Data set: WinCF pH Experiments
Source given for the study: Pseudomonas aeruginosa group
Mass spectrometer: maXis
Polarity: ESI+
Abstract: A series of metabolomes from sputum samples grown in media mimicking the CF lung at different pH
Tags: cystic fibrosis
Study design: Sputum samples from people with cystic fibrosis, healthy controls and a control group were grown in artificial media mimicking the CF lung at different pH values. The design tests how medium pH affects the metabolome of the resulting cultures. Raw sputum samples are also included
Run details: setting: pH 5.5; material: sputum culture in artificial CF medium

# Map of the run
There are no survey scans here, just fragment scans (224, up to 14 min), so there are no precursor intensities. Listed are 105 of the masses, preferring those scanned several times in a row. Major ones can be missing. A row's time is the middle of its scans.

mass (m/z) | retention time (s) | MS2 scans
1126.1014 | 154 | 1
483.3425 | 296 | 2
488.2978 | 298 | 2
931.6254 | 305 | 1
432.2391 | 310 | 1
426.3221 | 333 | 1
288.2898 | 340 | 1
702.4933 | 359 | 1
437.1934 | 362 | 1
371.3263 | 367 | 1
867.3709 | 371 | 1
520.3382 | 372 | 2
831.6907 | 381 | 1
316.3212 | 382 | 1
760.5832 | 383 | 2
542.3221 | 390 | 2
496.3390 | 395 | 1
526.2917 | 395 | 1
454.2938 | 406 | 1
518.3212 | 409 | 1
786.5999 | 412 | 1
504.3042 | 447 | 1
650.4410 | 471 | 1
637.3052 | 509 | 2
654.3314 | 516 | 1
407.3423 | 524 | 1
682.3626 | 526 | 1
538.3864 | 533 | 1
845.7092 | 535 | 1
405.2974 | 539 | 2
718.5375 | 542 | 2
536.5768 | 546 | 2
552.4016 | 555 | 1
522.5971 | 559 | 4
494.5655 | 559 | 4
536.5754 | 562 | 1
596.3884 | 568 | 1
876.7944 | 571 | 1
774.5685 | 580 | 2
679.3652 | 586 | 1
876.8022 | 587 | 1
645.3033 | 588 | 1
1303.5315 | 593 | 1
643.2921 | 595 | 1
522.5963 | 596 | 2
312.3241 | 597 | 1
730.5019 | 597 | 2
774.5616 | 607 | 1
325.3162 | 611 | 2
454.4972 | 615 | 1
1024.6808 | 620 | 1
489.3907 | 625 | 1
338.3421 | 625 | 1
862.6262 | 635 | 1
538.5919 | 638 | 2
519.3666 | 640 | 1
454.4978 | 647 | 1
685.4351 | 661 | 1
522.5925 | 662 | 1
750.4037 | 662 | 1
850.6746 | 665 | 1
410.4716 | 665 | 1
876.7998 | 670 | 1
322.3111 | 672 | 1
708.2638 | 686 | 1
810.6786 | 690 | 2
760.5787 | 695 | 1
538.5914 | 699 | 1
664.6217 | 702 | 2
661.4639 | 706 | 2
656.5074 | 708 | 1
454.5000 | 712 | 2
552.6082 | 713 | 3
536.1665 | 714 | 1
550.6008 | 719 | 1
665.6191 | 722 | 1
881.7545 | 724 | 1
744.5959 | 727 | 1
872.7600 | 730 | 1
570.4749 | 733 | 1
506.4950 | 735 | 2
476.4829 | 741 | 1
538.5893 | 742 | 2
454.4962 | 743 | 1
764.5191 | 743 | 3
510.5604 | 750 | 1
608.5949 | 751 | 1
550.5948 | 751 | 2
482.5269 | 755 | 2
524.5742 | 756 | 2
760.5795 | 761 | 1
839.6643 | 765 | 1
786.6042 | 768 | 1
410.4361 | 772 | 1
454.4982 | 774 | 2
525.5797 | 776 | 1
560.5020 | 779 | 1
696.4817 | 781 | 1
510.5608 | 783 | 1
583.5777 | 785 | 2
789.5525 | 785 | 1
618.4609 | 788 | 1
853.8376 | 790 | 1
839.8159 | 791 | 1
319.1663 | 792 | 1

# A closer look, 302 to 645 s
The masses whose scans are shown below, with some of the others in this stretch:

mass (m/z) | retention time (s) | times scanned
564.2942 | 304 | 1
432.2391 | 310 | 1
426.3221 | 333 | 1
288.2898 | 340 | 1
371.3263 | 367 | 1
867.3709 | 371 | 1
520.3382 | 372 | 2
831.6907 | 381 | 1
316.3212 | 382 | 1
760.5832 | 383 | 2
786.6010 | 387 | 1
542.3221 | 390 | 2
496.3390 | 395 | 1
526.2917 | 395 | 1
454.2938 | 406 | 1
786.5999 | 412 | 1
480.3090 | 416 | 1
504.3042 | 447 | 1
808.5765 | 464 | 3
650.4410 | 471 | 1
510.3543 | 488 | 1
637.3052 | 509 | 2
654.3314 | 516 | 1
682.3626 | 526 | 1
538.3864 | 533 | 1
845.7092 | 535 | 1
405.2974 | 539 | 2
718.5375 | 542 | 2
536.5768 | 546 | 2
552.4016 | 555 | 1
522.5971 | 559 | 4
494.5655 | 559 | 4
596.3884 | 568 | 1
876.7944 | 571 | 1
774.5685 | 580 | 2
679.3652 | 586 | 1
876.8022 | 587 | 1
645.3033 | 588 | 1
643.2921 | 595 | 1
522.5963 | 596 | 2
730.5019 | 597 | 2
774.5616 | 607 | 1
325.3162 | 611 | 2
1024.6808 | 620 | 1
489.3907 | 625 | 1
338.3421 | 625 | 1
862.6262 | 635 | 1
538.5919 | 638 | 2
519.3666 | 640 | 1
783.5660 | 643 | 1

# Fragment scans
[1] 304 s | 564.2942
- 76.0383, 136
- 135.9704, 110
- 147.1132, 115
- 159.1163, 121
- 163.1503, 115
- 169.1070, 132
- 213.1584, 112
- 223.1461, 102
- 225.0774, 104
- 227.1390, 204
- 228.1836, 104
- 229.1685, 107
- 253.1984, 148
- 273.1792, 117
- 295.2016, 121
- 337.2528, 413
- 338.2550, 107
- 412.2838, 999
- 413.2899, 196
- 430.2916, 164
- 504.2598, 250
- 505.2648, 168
Low-mass fragments fit 159.1163 C12H15+, 76.0383 C2H6NO2+.

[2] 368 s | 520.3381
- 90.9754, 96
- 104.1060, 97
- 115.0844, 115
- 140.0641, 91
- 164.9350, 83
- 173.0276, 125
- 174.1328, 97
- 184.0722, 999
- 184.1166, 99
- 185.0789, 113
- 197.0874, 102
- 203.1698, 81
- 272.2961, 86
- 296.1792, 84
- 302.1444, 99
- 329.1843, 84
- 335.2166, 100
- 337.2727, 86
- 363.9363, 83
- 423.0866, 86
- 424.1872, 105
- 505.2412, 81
LPC 18:2, C26H50NO7P, [M+H]+; lysophosphatidylcholine by its class-specific fragments.
Assigned peaks: 337.2727: C21H37O3+; 272.2961: C17H38NO+; 184.0722: C5H15NO4P+; 104.1060: C5H14NO+

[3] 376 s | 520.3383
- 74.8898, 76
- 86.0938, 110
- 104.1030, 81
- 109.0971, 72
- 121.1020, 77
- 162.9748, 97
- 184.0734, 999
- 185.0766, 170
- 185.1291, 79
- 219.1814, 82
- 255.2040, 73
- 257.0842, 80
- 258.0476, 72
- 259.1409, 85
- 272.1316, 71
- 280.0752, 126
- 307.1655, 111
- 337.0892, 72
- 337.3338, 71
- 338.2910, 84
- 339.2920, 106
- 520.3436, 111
The ion is C26H51NO7P+. (p = 0.97). Likely class: Glycerophospholipids.
Assigned peaks: 520.3436: precursor; 339.2920: C24H37N+•; 307.1655: C14H28O5P+; 184.0734: C5H15NO4P+; 121.1020: C9H13+

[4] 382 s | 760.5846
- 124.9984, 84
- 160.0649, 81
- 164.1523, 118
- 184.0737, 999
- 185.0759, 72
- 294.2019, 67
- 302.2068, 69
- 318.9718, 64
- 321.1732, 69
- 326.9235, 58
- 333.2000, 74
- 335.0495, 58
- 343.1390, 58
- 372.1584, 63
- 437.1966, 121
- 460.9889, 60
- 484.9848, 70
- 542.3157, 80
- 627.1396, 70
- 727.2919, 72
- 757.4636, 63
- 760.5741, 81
Fragments are those of a phosphatidylcholine. Mass fits PC 34:1, C42H82NO8P, as [M+H]+.
Assigned peaks: 184.0737: C5H15NO4P+

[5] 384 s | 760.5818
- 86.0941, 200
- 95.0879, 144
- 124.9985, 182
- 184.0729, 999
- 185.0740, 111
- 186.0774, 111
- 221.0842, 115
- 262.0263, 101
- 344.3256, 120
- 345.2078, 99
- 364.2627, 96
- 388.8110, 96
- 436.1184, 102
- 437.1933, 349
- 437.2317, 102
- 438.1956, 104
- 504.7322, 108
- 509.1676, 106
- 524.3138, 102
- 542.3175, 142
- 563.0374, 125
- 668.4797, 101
PC 34:1, C42H82NO8P, [M+H]+; phosphatidylcholine by its class-specific fragments. Only the total of carbons and double bonds is known.
Assigned peaks: 437.2317: C20H38O8P+; 221.0842: C15H11NO+•; 184.0729: C5H15NO4P+

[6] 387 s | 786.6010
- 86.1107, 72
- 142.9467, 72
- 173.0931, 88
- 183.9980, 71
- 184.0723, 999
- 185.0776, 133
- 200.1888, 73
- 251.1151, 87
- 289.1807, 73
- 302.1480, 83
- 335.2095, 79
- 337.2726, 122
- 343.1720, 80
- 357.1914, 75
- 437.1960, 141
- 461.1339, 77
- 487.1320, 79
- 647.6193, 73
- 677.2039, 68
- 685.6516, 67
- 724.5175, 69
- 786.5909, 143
[M+H]+ of PC 36:2, C44H84NO8P (rule-based lipid annotation). Only the total of carbons and double bonds is known.
Assigned peaks: 786.5909: precursor; 337.2726: C21H37O3+; 289.1807: C18H25O3+; 184.0723: C5H15NO4P+

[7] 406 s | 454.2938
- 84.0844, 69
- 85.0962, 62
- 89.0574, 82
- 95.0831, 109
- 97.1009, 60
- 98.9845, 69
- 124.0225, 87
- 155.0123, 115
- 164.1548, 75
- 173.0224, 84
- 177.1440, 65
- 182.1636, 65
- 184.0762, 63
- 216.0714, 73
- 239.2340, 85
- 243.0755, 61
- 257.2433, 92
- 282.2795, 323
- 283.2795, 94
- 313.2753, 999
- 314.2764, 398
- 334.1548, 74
The ion is C21H45NO7P+. (p = 1.00).
Assigned peaks: 313.2753: C19H37O3+; 282.2795: C18H36NO+; 184.0762: C12H10NO+; 98.9845: H4O4P+; 97.1009: C7H13+

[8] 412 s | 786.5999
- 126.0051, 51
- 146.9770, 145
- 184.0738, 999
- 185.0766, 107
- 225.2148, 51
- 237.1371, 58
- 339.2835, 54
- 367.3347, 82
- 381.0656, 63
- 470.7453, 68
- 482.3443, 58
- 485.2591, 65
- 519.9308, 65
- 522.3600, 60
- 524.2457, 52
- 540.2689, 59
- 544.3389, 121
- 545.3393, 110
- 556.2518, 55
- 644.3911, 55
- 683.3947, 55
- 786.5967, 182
The ion is C44H85NO8P+. (p = 1.00). Likely class: Glycerophospholipids.
Assigned peaks: 786.5967: precursor; 544.3389: C28H51NO7P+; 367.3347: C27H43+; 184.0738: C5H15NO4P+

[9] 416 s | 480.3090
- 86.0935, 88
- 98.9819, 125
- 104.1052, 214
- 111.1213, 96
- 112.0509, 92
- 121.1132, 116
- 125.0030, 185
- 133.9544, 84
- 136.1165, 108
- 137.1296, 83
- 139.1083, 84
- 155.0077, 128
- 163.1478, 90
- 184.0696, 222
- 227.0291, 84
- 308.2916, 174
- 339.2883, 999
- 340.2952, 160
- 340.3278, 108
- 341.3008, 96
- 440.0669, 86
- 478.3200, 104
The ion is C23H47NO7P+. (p = 0.99). Likely class: Glycerophospholipids.
Assigned peaks: 339.2883: C21H39O3+; 163.1478: C12H19+

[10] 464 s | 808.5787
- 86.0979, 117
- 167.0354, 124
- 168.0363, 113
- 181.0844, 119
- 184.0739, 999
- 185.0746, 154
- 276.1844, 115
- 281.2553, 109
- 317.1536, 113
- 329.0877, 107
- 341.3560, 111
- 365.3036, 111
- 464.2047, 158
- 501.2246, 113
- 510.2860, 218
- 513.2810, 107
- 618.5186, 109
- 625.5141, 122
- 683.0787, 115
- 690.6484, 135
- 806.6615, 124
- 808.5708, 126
The ion is C44H84NNaO8P+. This ion alone may not settle the call. (p = 0.94).
Assigned peaks: 317.1536: C22H21O2+; 181.0844: C8H14NaO3+

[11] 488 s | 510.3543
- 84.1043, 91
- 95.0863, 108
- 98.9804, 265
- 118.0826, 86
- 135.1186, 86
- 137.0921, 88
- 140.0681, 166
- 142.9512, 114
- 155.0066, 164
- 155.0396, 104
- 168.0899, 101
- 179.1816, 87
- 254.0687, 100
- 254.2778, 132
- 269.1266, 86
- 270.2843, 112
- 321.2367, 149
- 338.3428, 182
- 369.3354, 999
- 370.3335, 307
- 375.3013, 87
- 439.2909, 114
Fragments are those of a lysophosphatidylethanolamine. Mass fits LPE 20:0, C25H52NO7P, as [M+H]+.
Assigned peaks: 375.3013: C21H44O3P+; 370.3335: C22H44NO3+; 369.3354: C23H45O3+; 338.3428: C22H44NO+; 95.0863: C7H11+

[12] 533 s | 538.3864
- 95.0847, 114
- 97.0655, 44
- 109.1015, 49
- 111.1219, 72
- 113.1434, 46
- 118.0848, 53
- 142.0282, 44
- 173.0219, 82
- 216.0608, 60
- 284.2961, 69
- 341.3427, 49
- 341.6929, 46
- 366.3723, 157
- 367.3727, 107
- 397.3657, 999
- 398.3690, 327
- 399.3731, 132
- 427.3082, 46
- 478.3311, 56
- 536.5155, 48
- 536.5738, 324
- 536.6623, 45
Fragments are those of a lysophosphatidylethanolamine. Mass fits LPE 22:0, C27H56NO7P, as [M+H]+.
Assigned peaks: 478.3311: C24H49NO6P+ (C3H8O lost); 397.3657: C25H49O3+; 366.3723: C24H48NO+; 341.3427: C22H45O2+; 284.2961: C18H38NO+; 173.0219: C3H10O6P+; 109.1015: C8H13+; 97.0655: C6H9O+; 95.0847: C7H11+

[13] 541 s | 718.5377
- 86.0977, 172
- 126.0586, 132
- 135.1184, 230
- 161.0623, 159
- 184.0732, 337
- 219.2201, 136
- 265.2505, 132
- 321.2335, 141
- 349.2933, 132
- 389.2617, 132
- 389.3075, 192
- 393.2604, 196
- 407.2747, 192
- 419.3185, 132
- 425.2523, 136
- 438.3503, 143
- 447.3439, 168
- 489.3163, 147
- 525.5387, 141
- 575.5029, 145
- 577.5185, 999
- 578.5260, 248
The ion is C39H77NO8P+. (p = 0.97). Likely class: Glycerophospholipids.
Assigned peaks: 578.5260: C33H73NO4P+; 577.5185: C37H69O4+; 575.5029: C37H67O4+; 525.5387: C38H69+; 393.2604: C23H37O5+; 349.2933: C19H41O5+; 265.2505: C18H33O+; 184.0732: C5H15NO4P+

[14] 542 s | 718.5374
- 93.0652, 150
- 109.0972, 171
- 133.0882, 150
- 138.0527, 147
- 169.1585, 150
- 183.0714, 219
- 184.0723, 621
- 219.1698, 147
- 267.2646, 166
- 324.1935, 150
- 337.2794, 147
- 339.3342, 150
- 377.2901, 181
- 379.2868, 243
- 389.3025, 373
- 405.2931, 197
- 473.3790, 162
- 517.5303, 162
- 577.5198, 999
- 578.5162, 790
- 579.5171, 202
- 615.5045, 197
The ion is C39H77NO8P+. (p = 0.98). Likely class: Glycerophospholipids.
Assigned peaks: 578.5162: C36H68NO4+; 577.5198: C37H69O4+; 517.5303: C36H69O+; 389.3025: C25H41O3+; 379.2868: C26H37NO+•; 184.0723: C5H15NO4P+; 169.1585: C11H21O+

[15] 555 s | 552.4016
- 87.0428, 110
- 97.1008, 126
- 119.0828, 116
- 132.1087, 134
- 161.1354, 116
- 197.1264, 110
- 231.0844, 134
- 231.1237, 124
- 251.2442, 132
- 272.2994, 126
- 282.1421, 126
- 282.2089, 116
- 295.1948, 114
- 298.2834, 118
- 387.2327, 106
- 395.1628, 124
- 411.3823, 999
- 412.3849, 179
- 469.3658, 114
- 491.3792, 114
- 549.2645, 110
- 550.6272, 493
Level 3: LPE 23:0 | C28H58NO7P | [M+H]+.
Assigned peaks: 469.3658: C24H54O6P+ (C4H5NO lost); 411.3823: C26H51O3+; 97.1008: C7H13+

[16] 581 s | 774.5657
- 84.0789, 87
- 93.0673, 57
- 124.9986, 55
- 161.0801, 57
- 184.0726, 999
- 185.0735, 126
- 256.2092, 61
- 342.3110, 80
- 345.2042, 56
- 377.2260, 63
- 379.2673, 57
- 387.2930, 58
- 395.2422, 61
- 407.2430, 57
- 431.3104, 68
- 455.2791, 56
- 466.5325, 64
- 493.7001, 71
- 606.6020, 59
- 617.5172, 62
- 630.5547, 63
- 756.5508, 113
C42H81NO9P+; most likely C42H80NO9P as [M+H]+. No structure assigned. (p = 0.76). Likely class: Glycerophospholipids.
Assigned peaks: 756.5508: C42H79NO8P+ (H2O lost); 630.5547: C37H77NO4P+; 617.5172: C39H69O5+; 466.5325: C32H68N+; 407.2430: C23H35O6+; 395.2422: C22H35O6+; 184.0726: C5H15NO4P+; 161.0801: C7H13O4+

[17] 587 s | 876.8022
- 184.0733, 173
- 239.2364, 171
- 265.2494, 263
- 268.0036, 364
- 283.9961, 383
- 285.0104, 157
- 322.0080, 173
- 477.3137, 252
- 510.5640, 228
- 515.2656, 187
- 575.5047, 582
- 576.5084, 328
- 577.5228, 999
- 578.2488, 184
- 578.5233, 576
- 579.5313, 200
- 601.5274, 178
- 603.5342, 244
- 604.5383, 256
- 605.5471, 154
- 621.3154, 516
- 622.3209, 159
[M+NH4]+ of TG 52:2, C55H102O6 (rule-based lipid annotation).
Assigned peaks: 605.5471: C39H73O4+; 604.5383: C39H72O4+•; 603.5342: C39H71O4+; 579.5313: C37H71O4+; 576.5084: C37H68O4+•; 575.5047: C37H67O4+; 239.2364: C16H31O+

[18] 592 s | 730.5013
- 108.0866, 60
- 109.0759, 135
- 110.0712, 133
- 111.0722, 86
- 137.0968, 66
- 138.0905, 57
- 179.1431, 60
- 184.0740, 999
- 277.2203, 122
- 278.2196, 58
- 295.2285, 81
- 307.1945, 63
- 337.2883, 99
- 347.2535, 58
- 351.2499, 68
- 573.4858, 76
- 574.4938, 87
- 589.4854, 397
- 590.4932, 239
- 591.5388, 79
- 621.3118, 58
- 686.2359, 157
Tentative composition C39H73NO9P+. (p = 0.85). Likely class: Glycerophospholipids.
Assigned peaks: 590.4932: C33H69NO5P+; 589.4854: C37H65O5+; 574.4938: C33H69NO4P+; 573.4858: C37H65O4+; 184.0740: C5H15NO4P+; 179.1431: C12H19O+; 138.0905: C8H12NO+; 137.0968: C9H13O+

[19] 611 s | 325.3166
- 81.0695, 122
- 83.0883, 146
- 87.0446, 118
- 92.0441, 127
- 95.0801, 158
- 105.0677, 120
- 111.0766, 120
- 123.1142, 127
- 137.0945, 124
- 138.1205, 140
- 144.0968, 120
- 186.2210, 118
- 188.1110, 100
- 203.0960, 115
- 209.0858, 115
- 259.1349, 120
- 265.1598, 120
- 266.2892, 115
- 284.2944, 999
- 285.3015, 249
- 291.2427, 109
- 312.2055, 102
Low-mass fragments fit 87.0446 C4H7O2+, 81.0695 C6H9+.

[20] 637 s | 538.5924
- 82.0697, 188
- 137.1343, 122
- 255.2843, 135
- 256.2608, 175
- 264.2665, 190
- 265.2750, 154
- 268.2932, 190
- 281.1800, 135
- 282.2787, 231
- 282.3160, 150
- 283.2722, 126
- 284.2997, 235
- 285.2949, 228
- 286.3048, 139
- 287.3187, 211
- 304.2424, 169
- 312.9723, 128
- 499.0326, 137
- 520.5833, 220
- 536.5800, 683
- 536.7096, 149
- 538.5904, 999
Tentative composition C36H76NO+. Some main peaks are unassigned, so the spectrum may be mixed.

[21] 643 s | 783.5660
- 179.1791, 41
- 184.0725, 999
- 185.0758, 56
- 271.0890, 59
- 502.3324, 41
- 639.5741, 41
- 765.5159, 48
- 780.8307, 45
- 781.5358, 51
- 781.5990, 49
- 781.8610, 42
Tentative composition C43H80N2O8P+. (p = 0.57).
Assigned peaks: 184.0725: C5H15NO4P+; 179.1791: C13H23+

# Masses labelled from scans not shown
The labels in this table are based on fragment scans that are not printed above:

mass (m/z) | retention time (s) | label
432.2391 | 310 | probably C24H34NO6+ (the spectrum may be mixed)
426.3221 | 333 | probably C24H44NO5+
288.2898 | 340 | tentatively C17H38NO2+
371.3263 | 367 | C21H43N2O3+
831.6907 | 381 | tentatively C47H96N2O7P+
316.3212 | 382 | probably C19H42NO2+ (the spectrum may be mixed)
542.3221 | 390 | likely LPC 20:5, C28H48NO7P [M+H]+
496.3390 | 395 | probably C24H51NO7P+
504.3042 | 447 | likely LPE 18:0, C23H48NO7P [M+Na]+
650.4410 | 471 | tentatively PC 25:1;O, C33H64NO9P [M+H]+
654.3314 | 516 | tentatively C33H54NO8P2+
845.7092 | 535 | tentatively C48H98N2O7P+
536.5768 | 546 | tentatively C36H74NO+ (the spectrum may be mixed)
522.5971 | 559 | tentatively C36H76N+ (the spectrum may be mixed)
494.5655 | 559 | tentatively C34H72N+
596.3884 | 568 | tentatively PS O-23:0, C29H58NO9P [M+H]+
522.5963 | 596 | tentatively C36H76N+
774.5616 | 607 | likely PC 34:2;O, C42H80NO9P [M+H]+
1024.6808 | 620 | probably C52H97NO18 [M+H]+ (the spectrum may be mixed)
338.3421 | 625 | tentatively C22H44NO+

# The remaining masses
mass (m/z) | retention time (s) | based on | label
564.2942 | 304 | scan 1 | unlabelled
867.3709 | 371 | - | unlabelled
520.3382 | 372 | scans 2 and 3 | LPC 18:2, C26H50NO7P [M+H]+
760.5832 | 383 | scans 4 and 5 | PC 34:1, C42H82NO8P [M+H]+
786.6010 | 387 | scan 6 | PC 36:2, C44H84NO8P [M+H]+
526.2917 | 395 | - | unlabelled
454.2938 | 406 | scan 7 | C21H45NO7P+
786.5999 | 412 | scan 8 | C44H85NO8P+
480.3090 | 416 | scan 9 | C23H47NO7P+
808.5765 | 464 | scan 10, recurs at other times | probably C44H84NNaO8P+ (perhaps background, or a peak's tail)
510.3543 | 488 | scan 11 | LPE 20:0, C25H52NO7P [M+H]+
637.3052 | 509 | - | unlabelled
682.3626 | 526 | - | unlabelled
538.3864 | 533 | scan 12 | LPE 22:0, C27H56NO7P [M+H]+
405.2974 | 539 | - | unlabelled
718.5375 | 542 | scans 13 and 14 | C39H77NO8P+
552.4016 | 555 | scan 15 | LPE 23:0, C28H58NO7P [M+H]+
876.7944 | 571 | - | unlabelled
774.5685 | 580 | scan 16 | probably C42H80NO9P [M+H]+
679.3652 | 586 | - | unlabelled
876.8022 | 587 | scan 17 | TG 52:2, C55H102O6 [M+NH4]+
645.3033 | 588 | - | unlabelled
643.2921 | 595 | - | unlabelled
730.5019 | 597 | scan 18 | tentatively C39H73NO9P+
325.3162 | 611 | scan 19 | unlabelled
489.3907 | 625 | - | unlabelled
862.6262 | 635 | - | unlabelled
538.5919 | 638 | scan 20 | tentatively C36H76NO+ (the spectrum may be mixed)
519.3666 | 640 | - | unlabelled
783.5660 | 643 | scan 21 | tentatively C43H80N2O8P+